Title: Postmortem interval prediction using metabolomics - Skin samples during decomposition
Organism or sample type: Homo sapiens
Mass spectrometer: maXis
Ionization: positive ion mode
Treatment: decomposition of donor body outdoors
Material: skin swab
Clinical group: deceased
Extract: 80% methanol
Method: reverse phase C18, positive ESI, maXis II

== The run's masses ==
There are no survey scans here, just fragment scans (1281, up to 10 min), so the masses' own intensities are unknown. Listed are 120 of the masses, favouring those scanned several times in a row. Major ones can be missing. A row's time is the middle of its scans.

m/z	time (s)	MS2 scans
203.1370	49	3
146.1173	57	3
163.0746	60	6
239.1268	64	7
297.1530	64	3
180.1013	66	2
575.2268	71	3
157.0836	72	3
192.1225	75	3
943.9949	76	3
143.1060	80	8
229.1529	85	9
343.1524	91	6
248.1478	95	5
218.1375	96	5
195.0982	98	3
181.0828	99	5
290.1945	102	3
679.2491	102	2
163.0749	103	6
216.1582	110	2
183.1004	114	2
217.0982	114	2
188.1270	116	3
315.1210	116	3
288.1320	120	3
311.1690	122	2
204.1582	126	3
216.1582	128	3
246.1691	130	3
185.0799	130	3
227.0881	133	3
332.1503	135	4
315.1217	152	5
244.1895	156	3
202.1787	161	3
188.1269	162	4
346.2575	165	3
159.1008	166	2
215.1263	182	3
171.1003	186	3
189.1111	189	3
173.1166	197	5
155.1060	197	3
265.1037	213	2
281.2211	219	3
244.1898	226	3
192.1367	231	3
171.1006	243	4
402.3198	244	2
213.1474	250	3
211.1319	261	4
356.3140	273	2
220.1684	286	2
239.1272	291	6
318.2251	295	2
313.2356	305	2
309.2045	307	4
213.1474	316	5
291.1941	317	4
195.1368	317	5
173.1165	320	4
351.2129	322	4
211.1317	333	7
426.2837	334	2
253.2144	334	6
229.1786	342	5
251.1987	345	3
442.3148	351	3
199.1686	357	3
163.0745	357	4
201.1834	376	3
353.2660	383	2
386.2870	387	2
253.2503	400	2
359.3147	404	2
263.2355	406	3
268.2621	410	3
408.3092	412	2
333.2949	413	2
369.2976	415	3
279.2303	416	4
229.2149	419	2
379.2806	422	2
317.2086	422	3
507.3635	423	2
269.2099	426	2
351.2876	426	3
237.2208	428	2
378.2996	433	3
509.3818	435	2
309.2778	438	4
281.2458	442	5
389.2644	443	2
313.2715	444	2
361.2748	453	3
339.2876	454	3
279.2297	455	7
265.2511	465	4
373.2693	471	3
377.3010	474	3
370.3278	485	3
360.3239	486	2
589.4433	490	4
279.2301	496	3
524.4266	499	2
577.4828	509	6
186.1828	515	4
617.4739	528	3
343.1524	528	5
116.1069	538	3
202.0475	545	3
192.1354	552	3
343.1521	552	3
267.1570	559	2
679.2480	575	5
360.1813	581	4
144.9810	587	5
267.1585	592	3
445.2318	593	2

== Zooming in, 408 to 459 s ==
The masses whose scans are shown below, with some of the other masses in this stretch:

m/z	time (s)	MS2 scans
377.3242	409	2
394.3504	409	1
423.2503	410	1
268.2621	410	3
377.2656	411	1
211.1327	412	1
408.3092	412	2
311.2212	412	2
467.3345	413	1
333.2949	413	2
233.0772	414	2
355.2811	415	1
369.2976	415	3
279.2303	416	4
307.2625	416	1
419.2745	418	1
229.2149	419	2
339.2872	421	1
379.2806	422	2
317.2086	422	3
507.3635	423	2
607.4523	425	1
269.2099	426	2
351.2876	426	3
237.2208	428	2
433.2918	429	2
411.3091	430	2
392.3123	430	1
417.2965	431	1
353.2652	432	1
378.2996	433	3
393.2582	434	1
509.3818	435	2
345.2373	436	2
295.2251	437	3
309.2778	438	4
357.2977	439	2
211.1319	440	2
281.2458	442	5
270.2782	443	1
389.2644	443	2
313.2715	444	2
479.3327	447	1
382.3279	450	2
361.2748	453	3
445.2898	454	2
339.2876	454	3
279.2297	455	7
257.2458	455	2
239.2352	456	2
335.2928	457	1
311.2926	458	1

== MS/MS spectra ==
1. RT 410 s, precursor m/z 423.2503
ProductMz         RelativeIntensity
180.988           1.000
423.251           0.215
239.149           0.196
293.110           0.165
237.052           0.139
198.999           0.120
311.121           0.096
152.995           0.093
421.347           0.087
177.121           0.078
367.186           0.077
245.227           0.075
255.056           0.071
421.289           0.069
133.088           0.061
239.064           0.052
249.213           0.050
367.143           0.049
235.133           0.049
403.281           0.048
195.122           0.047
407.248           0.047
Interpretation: Best ion formula, uncertain: C20H40O7P+. (p = 0.59).
Possible structures for C20H39O7P [M+H]+ (probability):
- dibutyl 2-dibutoxyphosphorylbutanedioate, CCCCOC(=O)CC(C(=O)OCCCC)P(=O)(OCCCC)OCCCC: 31%
- 4-[bis(2-ethylhexoxy)phosphoryloxy]-3-oxobutanoic acid, CCCCC(CC)COP(=O)(OCC(=O)CC(=O)O)OCC(CC)CCCC: 3%
- something else: 66%
Peaks:
- m/z 152.995 C3H6O5P+
- m/z 180.988 C4H6O6P+
- m/z 198.999 C4H8O7P+
- m/z 237.052 C8H14O6P+ (loss of C12H26O)
- m/z 245.227 C18H29+
- m/z 367.186 C16H32O7P+ (loss of C4H8)
- m/z 423.251 C20H40O7P+ precursor

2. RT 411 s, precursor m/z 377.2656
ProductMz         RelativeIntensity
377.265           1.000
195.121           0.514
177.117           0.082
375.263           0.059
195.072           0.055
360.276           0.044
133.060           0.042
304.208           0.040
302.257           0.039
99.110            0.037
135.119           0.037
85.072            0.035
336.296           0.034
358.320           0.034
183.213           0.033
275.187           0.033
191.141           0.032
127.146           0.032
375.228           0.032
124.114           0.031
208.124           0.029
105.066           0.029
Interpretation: Best ion formula, uncertain: C21H38NaO4+. This ion alone may not settle the call.

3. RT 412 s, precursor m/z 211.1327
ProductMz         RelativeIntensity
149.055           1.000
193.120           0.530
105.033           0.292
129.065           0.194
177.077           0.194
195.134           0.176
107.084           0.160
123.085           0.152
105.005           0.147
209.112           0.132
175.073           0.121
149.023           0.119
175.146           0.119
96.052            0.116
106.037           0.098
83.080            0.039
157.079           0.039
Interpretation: Best ion formula, uncertain: C12H19O3+. This spectrum alone may not be enough to confirm it. Some main peaks are unassigned, so the spectrum may be mixed.

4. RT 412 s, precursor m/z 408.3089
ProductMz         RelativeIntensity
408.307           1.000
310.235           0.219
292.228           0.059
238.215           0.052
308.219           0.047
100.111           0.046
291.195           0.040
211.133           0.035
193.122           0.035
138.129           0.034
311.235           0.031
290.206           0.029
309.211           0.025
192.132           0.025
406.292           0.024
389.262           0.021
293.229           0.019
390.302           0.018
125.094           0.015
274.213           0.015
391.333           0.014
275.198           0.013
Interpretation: Formula only (level 4): ion C24H42NO4+; adduct uncertain.
Peaks:
- m/z 100.111 C6H14N+
- m/z 138.129 C9H16N+
- m/z 193.122 C12H17O2+
- m/z 211.133 C12H19O3+ (loss of C12H23NO)
- m/z 238.215 C15H28NO+ (loss of C9H14O3)
- m/z 275.198 C18H27O2+ (loss of C6H15NO2)
- m/z 291.195 C18H27O3+ (loss of C6H15NO)
- m/z 292.228 C18H30NO2+ (loss of C6H12O2)
- m/z 293.229 C22H29+
- m/z 308.219 C18H30NO3+ (loss of C6H12O)
- m/z 310.235 C18H32NO3+ (loss of C6H10O)
- m/z 311.235 C22H31O+
- m/z 390.302 C24H40NO3+ (loss of H2O)
- m/z 408.307 C24H42NO4+ precursor

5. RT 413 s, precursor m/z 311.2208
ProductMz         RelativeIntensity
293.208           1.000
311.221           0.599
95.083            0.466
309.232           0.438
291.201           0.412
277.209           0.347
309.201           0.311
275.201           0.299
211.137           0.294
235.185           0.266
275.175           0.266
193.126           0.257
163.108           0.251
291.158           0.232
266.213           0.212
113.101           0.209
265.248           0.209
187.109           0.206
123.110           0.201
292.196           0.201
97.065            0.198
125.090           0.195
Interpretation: Best ion formula, uncertain: C18H31O4+. Some main peaks are unassigned, so the spectrum may be mixed.

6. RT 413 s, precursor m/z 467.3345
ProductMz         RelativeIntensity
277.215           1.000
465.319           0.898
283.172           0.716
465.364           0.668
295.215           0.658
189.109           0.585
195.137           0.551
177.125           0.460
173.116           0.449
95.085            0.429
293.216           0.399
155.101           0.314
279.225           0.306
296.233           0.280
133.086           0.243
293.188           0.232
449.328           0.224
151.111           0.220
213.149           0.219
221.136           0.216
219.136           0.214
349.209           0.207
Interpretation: Mass differences fit H2O to 449.328. Formula: undetermined. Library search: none.

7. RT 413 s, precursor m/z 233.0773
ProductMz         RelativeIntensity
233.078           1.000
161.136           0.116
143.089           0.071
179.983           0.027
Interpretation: Best ion formula, uncertain: C11H14NaO4+. This scan alone may not settle the call.

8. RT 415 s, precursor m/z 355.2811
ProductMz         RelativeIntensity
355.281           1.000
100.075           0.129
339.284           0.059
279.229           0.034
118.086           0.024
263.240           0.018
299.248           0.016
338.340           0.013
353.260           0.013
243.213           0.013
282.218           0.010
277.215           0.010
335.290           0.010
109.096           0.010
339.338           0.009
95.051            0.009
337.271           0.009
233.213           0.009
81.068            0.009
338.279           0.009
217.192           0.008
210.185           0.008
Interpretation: Best ion formula, uncertain: C21H39O4+. This scan alone may not settle the call.

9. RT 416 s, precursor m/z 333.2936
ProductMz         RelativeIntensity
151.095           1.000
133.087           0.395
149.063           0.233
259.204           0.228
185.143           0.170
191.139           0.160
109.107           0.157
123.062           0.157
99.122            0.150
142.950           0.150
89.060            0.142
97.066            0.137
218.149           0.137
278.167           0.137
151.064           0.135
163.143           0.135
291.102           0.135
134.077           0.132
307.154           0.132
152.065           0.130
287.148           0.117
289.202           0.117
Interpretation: By mass alone: 97.066 C6H9O+, 89.060 C4H9O2+. Formula: undetermined. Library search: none.

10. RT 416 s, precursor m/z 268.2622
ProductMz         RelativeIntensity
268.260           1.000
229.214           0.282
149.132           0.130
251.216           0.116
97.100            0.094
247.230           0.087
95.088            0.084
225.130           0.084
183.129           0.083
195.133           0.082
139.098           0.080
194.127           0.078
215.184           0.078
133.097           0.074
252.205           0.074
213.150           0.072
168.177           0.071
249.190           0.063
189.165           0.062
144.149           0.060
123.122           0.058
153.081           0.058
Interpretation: By mass alone: 97.100 C7H13+. Formula: undetermined. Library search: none.

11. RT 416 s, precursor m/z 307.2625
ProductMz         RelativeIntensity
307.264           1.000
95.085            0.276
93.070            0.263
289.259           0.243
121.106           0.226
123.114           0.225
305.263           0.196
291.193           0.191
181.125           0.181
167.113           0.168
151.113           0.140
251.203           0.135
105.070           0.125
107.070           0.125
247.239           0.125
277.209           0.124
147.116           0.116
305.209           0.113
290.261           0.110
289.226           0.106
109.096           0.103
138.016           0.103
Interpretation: Best ion formula, uncertain: C20H35O2+.

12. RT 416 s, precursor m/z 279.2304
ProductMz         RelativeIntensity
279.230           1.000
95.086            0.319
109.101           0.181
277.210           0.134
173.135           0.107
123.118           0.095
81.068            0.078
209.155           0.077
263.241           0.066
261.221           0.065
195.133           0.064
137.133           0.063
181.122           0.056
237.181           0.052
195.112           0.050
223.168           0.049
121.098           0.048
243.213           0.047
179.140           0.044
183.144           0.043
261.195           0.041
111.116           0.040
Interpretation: Composition C18H31O2+; not identified further. (p = 0.95).
Peaks:
- m/z 95.086 C7H11+ (loss of C11H20O2)
- m/z 109.101 C8H13+ (loss of C10H18O2)
- m/z 111.116 C8H15+ (loss of C10H16O2)
- m/z 123.118 C9H15+ (loss of C9H16O2)
- m/z 137.133 C10H17+ (loss of C8H14O2)
- m/z 181.122 C11H17O2+ (loss of C7H14)
- m/z 209.155 C13H21O2+ (loss of C5H10)
- m/z 223.168 C14H23O2+ (loss of C4H8)
- m/z 243.213 C18H27+ (loss of 2 H2O)
- m/z 261.221 C18H29O+ (loss of H2O)
- m/z 279.230 C18H31O2+ precursor

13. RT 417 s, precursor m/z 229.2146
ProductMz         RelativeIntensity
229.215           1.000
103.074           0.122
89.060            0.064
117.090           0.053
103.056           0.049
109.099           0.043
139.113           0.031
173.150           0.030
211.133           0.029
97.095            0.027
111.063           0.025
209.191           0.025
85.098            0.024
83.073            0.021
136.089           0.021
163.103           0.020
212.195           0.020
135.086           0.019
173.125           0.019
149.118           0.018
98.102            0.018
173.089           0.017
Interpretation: Best ion formula, uncertain: C14H29O2+.

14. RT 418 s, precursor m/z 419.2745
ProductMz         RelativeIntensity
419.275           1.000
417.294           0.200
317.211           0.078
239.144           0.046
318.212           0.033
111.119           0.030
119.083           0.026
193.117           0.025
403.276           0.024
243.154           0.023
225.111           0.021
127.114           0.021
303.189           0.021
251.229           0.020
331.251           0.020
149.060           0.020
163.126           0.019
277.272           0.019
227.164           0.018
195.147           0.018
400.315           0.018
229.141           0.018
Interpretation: Best ion formula, uncertain: C23H40NaO5+. This ion alone may not settle the call.

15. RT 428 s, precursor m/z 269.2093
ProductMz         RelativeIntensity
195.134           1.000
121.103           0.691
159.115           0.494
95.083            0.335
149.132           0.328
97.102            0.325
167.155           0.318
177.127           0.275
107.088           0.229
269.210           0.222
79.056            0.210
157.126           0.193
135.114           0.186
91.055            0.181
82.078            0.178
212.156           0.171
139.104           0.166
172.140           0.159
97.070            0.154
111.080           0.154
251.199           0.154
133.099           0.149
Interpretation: Best ion formula, uncertain: C16H29O3+. This spectrum alone may not be enough to confirm it. Some main peaks are unassigned, so the spectrum may be mixed.

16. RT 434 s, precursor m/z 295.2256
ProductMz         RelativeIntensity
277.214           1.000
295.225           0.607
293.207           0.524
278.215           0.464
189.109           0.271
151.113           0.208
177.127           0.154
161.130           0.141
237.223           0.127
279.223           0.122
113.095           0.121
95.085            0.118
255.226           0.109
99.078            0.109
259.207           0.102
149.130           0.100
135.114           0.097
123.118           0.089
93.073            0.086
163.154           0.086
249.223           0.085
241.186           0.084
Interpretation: Composition C18H31O3+; not identified further. (p = 0.99).
Peaks:
- m/z 95.085 C7H11+
- m/z 113.095 C7H13O+ (loss of C11H18O2)
- m/z 123.118 C9H15+ (loss of C9H16O3)
- m/z 151.113 C10H15O+ (loss of C8H16O2)
- m/z 177.127 C12H17O+ (loss of C6H14O2)
- m/z 237.223 C16H29O+ (loss of C2H2O2)
- m/z 249.223 C17H29O+ (loss of CH2O2)
- m/z 259.207 C18H27O+ (loss of 2 H2O)
- m/z 277.214 C18H29O2+ (loss of H2O)
- m/z 295.225 C18H31O3+ precursor

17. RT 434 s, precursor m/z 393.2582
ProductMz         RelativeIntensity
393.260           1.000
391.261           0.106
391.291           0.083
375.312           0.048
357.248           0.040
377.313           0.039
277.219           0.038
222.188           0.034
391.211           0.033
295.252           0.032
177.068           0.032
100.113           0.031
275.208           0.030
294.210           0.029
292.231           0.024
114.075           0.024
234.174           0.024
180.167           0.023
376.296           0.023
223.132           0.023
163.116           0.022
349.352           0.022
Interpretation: By mass alone: 100.113 C6H14N+. Formula: undetermined. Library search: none.

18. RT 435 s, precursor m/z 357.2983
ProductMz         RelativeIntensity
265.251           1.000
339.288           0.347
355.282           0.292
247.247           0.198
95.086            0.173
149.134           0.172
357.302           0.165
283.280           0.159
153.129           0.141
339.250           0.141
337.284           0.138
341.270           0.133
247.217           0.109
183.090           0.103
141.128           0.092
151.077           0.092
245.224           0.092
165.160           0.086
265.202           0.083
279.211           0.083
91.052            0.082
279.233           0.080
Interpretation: Composition C21H41O4+; not identified further. (p = 0.97).
Peaks:
- m/z 95.086 C7H11+
- m/z 141.128 C9H17O+
- m/z 149.134 C11H17+
- m/z 151.077 C9H11O2+
- m/z 153.129 C10H17O+
- m/z 245.224 C18H29+
- m/z 265.251 C18H33O+ (loss of C3H8O3)
- m/z 279.233 C18H31O2+
- m/z 339.288 C21H39O3+ (loss of H2O)
- m/z 341.270 C20H37O4+ (loss of CH4)
- m/z 357.302 C21H41O4+ precursor

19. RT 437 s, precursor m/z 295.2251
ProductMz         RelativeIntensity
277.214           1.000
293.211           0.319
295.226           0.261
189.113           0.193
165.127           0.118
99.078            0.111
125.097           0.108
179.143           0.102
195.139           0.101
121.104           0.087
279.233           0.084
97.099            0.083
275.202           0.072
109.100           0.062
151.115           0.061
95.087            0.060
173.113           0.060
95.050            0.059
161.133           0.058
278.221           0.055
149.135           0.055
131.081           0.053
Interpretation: Composition C18H31O3+; not identified further. (p = 1.00). Likely class: Fatty Acyls.
Peaks:
- m/z 95.050 C6H7O+
- m/z 109.100 C8H13+ (loss of C10H18O3)
- m/z 125.097 C8H13O+ (loss of C10H18O2)
- m/z 161.133 C12H17+ (loss of C6H14O3)
- m/z 165.127 C11H17O+ (loss of C7H14O2)
- m/z 179.143 C12H19O+ (loss of C6H12O2)
- m/z 195.139 C12H19O2+ (loss of C6H12O)
- m/z 277.214 C18H29O2+ (loss of H2O)
- m/z 295.226 C18H31O3+ precursor

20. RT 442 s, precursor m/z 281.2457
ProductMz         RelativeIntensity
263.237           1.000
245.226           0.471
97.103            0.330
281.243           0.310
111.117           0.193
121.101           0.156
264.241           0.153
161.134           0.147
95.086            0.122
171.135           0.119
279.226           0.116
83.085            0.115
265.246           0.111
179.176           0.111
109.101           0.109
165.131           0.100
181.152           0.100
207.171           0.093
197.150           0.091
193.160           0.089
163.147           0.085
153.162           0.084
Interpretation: Composition C18H33O2+; not identified further. (p = 1.00). Likely class: Fatty Acyls.
Peaks:
- m/z 83.085 C6H11+ (loss of C12H22O2)
- m/z 95.086 C7H11+ (loss of C11H22O2)
- m/z 97.103 C7H13+ (loss of C11H20O2)
- m/z 109.101 C8H13+ (loss of C10H20O2)
- m/z 111.117 C8H15+ (loss of C10H18O2)
- m/z 121.101 C9H13+ (loss of C9H20O2)
- m/z 163.147 C12H19+ (loss of C6H14O2)
- m/z 193.160 C13H21O+ (loss of C5H12O)
- m/z 245.226 C18H29+ (loss of 2 H2O)
- m/z 263.237 C18H31O+ (loss of H2O)

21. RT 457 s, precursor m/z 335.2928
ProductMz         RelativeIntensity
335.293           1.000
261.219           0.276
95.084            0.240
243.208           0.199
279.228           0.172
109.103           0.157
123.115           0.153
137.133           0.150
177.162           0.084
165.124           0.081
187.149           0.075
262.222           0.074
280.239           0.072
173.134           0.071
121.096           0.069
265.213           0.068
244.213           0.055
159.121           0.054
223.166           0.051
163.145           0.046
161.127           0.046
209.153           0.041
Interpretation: Best ion formula, uncertain: C22H39O2+. (p = 0.79).
Peaks:
- m/z 95.084 C7H11+
- m/z 109.103 C8H13+
- m/z 123.115 C9H15+
- m/z 137.133 C10H17+ (loss of C12H22O2)
- m/z 173.134 C13H17+
- m/z 177.162 C13H21+ (loss of C9H18O2)
- m/z 209.153 C13H21O2+ (loss of C9H18)
- m/z 261.219 C18H29O+ (loss of C4H10O)
- m/z 265.213 C17H29O2+ (loss of C5H10)
- m/z 335.293 C22H39O2+ precursor

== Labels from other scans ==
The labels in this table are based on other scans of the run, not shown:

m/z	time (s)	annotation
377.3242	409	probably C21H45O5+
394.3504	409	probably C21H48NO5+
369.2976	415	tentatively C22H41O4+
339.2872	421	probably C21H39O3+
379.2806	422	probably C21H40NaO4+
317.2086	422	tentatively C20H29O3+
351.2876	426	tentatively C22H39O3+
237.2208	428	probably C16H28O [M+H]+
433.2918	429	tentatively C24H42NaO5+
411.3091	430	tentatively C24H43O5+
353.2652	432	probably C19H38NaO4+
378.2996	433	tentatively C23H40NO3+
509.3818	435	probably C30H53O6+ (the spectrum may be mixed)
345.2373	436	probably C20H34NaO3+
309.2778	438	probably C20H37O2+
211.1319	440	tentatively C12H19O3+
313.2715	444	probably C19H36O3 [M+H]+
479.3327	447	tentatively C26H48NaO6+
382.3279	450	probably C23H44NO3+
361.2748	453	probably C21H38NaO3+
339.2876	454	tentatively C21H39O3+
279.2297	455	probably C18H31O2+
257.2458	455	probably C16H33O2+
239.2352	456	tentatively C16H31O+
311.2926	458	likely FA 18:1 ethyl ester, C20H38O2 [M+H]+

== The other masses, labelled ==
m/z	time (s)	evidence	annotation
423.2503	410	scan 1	tentatively C20H40O7P+
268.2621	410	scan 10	unlabelled
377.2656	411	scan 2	tentatively C21H38NaO4+
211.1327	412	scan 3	tentatively C12H19O3+ (the spectrum may be mixed)
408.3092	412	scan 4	C24H42NO4+
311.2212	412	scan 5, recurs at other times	tentatively C18H31O4+ (the spectrum may be mixed) (perhaps background, or a peak's tail)
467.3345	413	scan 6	unlabelled
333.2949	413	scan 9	unlabelled
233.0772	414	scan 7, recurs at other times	tentatively C11H14NaO4+ (perhaps background, or a peak's tail)
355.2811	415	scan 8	tentatively C21H39O4+
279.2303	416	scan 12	C18H31O2+
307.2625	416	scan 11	tentatively C20H35O2+
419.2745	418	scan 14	tentatively C23H40NaO5+
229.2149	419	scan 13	tentatively C14H29O2+
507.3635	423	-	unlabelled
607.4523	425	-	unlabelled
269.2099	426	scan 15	tentatively C16H29O3+ (the spectrum may be mixed)
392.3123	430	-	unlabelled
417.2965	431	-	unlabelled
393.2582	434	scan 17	unlabelled
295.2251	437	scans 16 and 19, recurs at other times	C18H31O3+ (perhaps background, or a peak's tail)
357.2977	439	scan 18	C21H41O4+
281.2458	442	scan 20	C18H33O2+
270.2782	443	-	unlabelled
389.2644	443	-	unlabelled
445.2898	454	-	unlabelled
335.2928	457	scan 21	tentatively C22H39O2+